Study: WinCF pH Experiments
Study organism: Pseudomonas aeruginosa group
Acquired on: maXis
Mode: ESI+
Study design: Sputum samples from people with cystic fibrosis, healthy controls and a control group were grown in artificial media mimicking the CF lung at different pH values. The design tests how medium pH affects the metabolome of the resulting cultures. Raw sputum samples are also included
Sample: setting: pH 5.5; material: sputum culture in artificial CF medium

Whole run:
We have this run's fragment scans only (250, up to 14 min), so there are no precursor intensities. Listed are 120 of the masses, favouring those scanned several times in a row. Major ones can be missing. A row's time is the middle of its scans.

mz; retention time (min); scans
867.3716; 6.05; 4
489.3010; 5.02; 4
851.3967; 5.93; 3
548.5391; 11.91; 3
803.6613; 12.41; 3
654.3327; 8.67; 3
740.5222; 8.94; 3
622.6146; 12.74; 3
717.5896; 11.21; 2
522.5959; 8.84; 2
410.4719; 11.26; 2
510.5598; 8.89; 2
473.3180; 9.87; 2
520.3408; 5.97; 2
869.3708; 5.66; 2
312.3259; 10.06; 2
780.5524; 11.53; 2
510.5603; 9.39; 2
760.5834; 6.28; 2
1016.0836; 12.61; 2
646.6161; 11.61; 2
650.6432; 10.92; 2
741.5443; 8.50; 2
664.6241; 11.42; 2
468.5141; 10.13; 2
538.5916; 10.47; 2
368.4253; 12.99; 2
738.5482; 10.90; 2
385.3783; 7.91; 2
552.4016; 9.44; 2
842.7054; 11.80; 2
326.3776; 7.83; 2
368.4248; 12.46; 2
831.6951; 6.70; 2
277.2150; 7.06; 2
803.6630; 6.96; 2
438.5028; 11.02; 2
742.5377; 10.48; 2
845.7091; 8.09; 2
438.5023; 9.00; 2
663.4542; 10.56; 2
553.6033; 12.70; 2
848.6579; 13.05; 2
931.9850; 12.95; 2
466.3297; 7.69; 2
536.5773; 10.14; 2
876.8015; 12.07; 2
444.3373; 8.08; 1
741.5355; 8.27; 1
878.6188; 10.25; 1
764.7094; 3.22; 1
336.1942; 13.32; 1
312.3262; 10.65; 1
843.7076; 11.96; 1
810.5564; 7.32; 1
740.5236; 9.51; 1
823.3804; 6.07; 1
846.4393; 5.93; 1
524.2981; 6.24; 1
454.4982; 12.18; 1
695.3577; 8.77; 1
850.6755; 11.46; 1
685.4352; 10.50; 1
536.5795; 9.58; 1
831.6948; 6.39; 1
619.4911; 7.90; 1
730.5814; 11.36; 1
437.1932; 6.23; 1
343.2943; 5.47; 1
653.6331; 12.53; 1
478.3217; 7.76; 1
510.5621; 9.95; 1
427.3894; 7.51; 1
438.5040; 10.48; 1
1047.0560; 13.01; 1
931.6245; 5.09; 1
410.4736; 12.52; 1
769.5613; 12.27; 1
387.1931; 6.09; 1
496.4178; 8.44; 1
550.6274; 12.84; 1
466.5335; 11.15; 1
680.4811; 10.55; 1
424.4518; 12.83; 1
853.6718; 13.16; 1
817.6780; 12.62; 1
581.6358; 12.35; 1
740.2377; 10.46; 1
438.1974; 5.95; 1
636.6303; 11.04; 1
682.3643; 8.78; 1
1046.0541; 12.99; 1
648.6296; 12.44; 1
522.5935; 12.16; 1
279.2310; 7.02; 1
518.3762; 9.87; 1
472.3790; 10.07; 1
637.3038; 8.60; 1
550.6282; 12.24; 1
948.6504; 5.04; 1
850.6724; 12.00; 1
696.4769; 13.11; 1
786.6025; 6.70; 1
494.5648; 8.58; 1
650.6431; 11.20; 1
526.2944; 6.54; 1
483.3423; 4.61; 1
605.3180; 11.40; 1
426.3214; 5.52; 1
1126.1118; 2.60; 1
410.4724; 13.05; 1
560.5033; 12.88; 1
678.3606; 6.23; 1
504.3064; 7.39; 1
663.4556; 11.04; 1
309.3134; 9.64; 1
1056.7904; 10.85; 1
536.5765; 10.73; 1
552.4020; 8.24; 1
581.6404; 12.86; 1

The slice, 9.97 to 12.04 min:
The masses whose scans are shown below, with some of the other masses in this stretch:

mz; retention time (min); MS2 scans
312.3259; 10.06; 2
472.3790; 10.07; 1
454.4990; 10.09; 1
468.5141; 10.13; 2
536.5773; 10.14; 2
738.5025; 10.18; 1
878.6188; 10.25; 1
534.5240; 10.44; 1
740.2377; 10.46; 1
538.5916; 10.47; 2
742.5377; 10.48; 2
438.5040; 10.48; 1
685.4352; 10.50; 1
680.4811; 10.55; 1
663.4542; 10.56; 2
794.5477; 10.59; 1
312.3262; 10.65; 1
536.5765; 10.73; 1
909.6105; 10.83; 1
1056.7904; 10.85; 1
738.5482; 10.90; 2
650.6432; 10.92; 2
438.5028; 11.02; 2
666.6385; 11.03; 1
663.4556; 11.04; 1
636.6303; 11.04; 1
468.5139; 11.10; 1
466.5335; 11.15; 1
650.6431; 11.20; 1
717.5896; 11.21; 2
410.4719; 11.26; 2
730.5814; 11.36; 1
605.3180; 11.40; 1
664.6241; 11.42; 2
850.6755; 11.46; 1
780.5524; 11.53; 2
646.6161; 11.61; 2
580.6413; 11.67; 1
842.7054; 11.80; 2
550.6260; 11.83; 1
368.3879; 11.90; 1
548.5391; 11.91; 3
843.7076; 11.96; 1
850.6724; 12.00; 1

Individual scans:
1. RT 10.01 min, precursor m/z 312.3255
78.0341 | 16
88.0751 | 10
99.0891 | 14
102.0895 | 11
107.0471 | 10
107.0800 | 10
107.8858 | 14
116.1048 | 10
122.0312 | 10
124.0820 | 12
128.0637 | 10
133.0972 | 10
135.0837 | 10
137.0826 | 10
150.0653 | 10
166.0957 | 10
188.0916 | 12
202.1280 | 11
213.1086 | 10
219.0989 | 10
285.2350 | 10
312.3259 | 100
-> Ion formula probably C20H42NO+. This scan alone may not settle the call.

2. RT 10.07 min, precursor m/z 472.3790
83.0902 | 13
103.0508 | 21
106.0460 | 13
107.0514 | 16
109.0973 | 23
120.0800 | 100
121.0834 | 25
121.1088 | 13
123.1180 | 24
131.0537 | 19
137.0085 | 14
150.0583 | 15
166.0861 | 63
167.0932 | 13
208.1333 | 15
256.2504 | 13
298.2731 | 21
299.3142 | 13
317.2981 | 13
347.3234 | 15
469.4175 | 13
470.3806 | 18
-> Ion formula probably C30H50NO3+. Much of the strong signal is not assigned to this ion.

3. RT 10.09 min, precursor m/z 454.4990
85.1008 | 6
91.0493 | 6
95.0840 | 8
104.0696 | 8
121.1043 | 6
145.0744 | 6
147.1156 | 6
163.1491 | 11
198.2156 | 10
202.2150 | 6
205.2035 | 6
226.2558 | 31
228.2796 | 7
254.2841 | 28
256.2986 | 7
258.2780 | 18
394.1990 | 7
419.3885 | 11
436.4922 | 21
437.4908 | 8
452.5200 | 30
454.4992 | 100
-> Ion formula probably C30H64NO+.

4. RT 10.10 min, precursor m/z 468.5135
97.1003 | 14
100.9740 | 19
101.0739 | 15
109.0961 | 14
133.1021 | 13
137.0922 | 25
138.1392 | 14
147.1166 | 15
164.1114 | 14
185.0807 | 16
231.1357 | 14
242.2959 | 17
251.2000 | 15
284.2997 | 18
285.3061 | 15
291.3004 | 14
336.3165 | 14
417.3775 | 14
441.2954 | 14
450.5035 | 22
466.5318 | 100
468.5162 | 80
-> Ion formula probably C31H66NO+. This scan alone may not settle the call. Much of the strong signal is not assigned to this ion.

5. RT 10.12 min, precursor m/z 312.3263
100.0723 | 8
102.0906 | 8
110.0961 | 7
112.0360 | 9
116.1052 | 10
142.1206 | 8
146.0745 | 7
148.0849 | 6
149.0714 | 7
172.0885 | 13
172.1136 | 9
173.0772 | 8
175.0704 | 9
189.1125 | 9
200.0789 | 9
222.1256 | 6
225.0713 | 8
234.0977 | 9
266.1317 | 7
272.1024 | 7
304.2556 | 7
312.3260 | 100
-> Ion formula probably C20H42NO+. This scan alone may not settle the call.

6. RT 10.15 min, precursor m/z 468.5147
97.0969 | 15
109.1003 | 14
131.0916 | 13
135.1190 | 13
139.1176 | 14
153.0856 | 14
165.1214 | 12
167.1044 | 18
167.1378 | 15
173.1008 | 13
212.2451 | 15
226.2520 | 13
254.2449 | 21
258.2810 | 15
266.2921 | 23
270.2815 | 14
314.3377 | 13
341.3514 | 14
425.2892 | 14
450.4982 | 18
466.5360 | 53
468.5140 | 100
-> Ion formula probably C31H66NO+. This scan alone may not settle the call. Much of the strong signal is not assigned to this ion.

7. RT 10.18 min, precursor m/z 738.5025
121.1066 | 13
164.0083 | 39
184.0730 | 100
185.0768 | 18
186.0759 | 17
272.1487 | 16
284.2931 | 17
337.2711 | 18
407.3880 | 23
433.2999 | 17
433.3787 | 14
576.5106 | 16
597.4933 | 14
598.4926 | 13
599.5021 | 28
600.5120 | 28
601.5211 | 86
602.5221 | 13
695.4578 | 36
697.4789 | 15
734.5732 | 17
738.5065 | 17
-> Ion formula probably C39H74NNaO8P+. Estimated probability 0.57.
Fragment ions: 164.0083 C2H8NNaO4P+ | 272.1487 C13H22NO5+ | 284.2931 C18H38NO+ | 599.5021 C37H68NaO4+ | 695.4578 C37H69NaO8P+ (C2H5N lost) | 738.5065 precursor

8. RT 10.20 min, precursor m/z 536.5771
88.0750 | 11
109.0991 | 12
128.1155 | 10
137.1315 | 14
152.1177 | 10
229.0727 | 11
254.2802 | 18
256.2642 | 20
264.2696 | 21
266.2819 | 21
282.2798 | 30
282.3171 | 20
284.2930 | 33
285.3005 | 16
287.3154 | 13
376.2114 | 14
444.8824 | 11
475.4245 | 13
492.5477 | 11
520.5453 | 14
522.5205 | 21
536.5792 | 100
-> Ion formula probably C36H74NO+.

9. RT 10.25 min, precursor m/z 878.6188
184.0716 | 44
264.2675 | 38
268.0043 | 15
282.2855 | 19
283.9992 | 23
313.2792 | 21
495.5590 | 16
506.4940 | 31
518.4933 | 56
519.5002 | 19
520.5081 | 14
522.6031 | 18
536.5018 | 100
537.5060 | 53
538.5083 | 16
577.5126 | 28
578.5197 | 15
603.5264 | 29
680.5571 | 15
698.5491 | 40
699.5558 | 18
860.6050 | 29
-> Mass differences fit H2O to 860.6050.

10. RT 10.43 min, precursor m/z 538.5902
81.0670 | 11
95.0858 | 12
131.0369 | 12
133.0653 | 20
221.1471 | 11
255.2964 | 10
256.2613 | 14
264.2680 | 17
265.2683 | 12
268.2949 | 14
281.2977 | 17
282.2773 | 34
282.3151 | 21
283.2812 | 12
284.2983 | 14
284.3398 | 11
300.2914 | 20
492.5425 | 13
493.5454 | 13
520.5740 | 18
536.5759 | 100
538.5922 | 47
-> Ion formula probably C36H76NO+. This scan alone may not settle the call.

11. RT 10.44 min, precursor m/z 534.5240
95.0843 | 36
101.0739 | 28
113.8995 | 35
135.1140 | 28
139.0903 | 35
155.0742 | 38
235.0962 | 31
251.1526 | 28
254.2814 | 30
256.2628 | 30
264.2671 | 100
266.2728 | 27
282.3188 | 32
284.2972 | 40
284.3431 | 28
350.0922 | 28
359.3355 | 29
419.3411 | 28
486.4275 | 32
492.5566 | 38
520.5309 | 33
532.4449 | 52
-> [M+H-H2O]+ of Cer 18:1;O2/17:0, C35H69NO3 (rule-based lipid annotation).
Fragment ions: 256.2628 C16H34NO+ | 264.2671 C18H34N+

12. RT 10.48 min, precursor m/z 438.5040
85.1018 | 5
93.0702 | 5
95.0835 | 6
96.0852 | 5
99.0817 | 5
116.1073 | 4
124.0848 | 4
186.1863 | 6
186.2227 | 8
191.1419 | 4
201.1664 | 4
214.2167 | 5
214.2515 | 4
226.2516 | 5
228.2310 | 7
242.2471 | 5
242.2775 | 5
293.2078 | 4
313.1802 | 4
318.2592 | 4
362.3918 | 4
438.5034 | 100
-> Ion formula probably C30H64N+. This scan alone may not settle the call.

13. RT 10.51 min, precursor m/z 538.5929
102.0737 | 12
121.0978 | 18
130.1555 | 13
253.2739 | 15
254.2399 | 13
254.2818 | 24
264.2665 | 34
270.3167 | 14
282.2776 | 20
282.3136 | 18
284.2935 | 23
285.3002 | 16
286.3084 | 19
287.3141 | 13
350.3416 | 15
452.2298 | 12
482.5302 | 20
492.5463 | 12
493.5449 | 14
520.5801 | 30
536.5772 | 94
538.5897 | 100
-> Ion formula probably C36H76NO+.

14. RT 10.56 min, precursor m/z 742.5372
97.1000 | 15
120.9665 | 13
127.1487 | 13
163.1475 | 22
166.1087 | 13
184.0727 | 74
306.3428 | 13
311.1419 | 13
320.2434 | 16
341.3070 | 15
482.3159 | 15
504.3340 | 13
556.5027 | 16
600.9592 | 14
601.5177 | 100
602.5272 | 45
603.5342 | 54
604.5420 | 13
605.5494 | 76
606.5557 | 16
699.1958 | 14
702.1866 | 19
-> Composition C41H77NO8P+; not identified further. Estimated probability 0.92. Likely class: Glycerophospholipids.
Fragment ions: 97.1000 C7H13+ | 127.1487 C9H19+ | 163.1475 C12H19+ | 320.2434 C16H34NO5+ | 341.3070 C24H39N+• | 482.3159 C27H47O5P+• | 601.5177 C39H69O4+ | 602.5272 C35H73NO4P+ | 603.5342 C39H71O4+ | 605.5494 C39H73O4+

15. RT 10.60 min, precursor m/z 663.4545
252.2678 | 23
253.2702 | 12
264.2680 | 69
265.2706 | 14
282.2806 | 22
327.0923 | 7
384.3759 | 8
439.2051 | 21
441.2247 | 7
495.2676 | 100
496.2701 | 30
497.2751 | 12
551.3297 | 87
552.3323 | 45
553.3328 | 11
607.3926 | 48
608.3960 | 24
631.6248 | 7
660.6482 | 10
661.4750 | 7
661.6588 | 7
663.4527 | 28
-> [M+H]+ of C42H63O4P; a weak lead is Tris(2,4-di-tert-butylphenyl)phosphate, CC(C)(C)c1ccc(OP(=O)(Oc2ccc(C(C)(C)C)cc2C(C)(C)C)Oc2ccc(C(C)(C)C)cc2C(C)(C)C)c(C(C)(C)C)c1 or something close to it. Estimated probability 0.57.
Structure candidates for C42H63O4P [M+H]+, most likely first: Tris(2,4-di-tert-butylphenyl)phosphate, CC(C)(C)c1ccc(OP(=O)(Oc2ccc(C(C)(C)C)cc2C(C)(C)C)Oc2ccc(C(C)(C)C)cc2C(C)(C)C)c(C(C)(C)C)c1 (0.43) | tris(2,6-ditert-butylphenyl) phosphate, CC(C)(C)c1cccc(C(C)(C)C)c1OP(=O)(Oc1c(C(C)(C)C)cccc1C(C)(C)C)Oc1c(C(C)(C)C)cccc1C(C)(C)C (0.04) | other (0.53)
Fragment ions: 439.2051 C26H32O4P+ | 495.2676 C30H40O4P+ | 551.3297 C34H48O4P+ | 552.3323 C34H49O4P+• | 607.3926 C38H56O4P+ (C4H8 lost) | 608.3960 C38H57O4P+• | 663.4527 precursor

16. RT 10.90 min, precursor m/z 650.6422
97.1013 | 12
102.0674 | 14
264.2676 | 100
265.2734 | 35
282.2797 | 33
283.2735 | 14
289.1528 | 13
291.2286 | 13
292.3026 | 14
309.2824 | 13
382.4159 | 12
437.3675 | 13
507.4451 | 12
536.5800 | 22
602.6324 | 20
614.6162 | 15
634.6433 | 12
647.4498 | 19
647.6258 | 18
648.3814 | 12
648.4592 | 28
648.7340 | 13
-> Level 3: Cer 18:1;O2/24:0 | C42H83NO3 | [M+H]+.
Fragment ions: 97.1013 C7H13+ | 264.2676 C18H34N+ | 282.2797 C18H36NO+

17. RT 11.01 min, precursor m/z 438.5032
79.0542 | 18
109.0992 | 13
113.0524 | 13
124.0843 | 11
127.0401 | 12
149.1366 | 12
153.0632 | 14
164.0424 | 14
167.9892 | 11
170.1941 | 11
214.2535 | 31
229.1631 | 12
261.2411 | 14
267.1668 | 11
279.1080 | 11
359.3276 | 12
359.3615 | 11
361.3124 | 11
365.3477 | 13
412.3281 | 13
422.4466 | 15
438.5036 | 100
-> Ion formula probably C30H64N+. Much of the strong signal is not assigned to this ion.

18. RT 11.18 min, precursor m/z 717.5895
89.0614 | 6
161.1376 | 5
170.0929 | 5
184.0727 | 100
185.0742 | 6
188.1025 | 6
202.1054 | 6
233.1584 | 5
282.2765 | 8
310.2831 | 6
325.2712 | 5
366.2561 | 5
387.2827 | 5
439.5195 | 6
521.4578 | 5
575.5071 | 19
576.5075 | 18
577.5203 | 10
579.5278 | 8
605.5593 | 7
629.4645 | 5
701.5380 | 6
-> Lipid: SM 35:1;O2 (C40H81N2O6P, [M+H]+).
Fragment ions: 170.0929 C5H17NO3P+ | 325.2712 C20H37O3+

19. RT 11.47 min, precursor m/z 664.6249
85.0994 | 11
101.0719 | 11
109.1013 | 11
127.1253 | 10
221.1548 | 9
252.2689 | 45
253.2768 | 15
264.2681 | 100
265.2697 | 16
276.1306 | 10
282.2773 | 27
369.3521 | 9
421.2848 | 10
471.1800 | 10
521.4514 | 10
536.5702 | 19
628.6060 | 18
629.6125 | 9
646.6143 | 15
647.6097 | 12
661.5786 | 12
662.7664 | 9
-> Likely formula C42H81NO4 ([M+H]+, ion C42H82NO4+). Estimated probability 0.79.
Fragment ions: 109.1013 C8H13+ | 221.1548 C14H21O2+ | 252.2689 C17H34N+ | 264.2681 C18H34N+ | 282.2773 C18H36NO+ | 628.6060 C42H78NO2+ (2 H2O lost) | 646.6143 C42H80NO3+ (H2O lost)

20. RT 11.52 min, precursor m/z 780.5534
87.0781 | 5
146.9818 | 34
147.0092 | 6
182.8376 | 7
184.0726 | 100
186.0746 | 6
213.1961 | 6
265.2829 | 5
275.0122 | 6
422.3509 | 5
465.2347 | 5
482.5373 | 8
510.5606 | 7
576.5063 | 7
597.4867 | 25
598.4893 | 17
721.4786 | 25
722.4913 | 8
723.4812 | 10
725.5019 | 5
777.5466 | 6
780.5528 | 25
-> Ion formula probably C42H80NNaO8P+. Estimated probability 0.62. Likely class: Glycerophospholipids.
Fragment ions: 146.9818 C2H5NaO4P+ | 465.2347 C23H39NaO6P+ | 510.5606 C34H72NO+ | 598.4893 C33H70NNaO4P+ | 721.4786 C39H71NaO8P+ (C3H9N lost) | 723.4812 C38H71NNaO8P+• | 780.5528 precursor

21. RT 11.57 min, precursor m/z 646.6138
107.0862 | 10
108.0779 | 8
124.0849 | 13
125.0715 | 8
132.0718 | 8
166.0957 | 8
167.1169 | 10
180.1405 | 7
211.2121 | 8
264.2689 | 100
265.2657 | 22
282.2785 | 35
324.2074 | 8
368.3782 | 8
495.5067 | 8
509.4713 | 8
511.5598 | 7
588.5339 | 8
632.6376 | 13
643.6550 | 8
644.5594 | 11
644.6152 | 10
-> Fragments are those of a ceramide. Mass fits Cer 18:1;O2/24:2, C42H79NO3, as [M+H]+.
Fragment ions: 107.0862 C8H11+ | 264.2689 C18H34N+ | 282.2785 C18H36NO+ | 588.5339 C38H70NO3+ (C4H10 lost)

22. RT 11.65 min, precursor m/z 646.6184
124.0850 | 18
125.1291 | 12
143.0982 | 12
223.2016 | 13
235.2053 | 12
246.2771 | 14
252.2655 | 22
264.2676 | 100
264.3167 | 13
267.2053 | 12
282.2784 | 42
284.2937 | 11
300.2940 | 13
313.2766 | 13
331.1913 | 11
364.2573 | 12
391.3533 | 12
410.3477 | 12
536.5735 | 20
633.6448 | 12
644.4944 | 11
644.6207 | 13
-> No annotation.

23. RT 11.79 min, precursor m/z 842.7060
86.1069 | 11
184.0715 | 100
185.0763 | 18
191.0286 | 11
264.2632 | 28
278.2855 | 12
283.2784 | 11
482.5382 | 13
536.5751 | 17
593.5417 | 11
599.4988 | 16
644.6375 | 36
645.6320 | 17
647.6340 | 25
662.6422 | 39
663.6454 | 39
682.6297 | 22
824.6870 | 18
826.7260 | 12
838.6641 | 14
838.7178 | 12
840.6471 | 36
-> Mass differences fit C6H12O6 to 662.6422.

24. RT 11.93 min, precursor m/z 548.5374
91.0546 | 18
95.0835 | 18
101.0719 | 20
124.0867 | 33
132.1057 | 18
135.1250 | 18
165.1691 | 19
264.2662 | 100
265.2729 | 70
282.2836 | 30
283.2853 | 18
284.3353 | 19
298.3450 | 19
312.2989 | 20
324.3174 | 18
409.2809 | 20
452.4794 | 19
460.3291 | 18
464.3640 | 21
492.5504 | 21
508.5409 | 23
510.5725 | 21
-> The fragments point to ceramide: Cer 18:1;O2/18:0, C36H71NO3, [M+H-H2O]+.
Fragment ions: 91.0546 C7H7+ | 298.3450 C20H44N+ | 452.4794 C30H62NO+ (C6H8O lost) | 492.5504 C34H70N+ (C2O2 lost)

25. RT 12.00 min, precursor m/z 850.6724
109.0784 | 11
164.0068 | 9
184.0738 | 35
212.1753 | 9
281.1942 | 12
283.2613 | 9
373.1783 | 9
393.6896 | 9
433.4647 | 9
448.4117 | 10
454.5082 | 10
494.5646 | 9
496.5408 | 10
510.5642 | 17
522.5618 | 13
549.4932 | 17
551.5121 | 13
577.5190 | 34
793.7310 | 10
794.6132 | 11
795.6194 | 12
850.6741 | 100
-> Level 3: PC O-42:5 | C50H92NO7P | [M+H]+.
Fragment ions: 283.2613 C18H35O2+ | 448.4117 C29H54NO2+ | 494.5646 C34H72N+ | 522.5618 C35H72NO+ | 549.4932 C38H63NO+• | 577.5190 C37H69O4+ | 794.6132 C47H87O7P+• | 850.6741 precursor

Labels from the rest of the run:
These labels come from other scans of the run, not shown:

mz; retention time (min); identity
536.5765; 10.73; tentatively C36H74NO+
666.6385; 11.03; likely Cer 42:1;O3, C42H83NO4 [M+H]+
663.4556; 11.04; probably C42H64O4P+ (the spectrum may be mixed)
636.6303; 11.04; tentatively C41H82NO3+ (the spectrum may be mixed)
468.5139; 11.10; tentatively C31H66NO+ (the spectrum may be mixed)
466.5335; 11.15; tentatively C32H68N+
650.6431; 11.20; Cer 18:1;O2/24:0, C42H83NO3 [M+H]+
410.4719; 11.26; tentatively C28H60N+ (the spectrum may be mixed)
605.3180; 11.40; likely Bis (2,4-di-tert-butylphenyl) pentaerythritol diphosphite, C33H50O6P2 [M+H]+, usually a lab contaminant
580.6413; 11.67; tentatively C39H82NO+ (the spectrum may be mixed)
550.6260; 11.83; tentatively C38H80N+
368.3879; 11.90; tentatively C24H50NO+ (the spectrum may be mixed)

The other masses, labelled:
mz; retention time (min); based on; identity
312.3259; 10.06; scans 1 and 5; tentatively C20H42NO+
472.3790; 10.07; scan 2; tentatively C30H50NO3+ (the spectrum may be mixed)
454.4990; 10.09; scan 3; tentatively C30H64NO+
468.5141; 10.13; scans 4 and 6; tentatively C31H66NO+ (the spectrum may be mixed)
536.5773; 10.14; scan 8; tentatively C36H74NO+
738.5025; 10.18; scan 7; tentatively C39H74NNaO8P+
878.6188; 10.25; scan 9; unknown
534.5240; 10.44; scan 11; Cer 18:1;O2/17:0, C35H69NO3 [M+H-H2O]+
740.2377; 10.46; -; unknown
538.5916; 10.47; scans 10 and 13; tentatively C36H76NO+
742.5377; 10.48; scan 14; C41H77NO8P+
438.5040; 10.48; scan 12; tentatively C30H64N+
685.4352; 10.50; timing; probably [M+Na]+ of the molecule that gives 663.4542 (tentatively Tris(2,4-di-tert-butylphenyl)phosphate or an isomer), usually a lab contaminant
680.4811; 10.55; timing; probably [M+NH4]+ of the molecule that gives 663.4542 (tentatively Tris(2,4-di-tert-butylphenyl)phosphate or an isomer), usually a lab contaminant
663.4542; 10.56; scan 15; tentatively Tris(2,4-di-tert-butylphenyl)phosphate or an isomer, C42H63O4P [M+H]+, usually a lab contaminant
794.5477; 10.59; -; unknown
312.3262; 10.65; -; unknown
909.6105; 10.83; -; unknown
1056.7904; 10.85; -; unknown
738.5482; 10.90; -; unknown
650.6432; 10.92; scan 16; Cer 18:1;O2/24:0, C42H83NO3 [M+H]+
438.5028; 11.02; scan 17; tentatively C30H64N+ (the spectrum may be mixed)
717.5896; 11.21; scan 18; SM 35:1;O2, C40H81N2O6P [M+H]+
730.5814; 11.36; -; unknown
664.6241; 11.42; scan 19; probably C42H81NO4 [M+H]+
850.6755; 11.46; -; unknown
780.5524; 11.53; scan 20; tentatively C42H80NNaO8P+
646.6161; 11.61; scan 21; Cer 18:1;O2/24:2, C42H79NO3 [M+H]+
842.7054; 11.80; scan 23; unknown
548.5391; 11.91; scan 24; Cer 18:1;O2/18:0, C36H71NO3 [M+H-H2O]+
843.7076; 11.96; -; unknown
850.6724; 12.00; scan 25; PC O-42:5, C50H92NO7P [M+H]+

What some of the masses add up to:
- At 10.56 min, 3 masses probably come from one molecule, tentatively Tris(2,4-di-tert-butylphenyl)phosphate or an isomer (C42H63O4P), usually a lab contaminant: 663.4542 [M+H]+, 685.4352 [M+Na]+ and 680.4811 [M+NH4]+.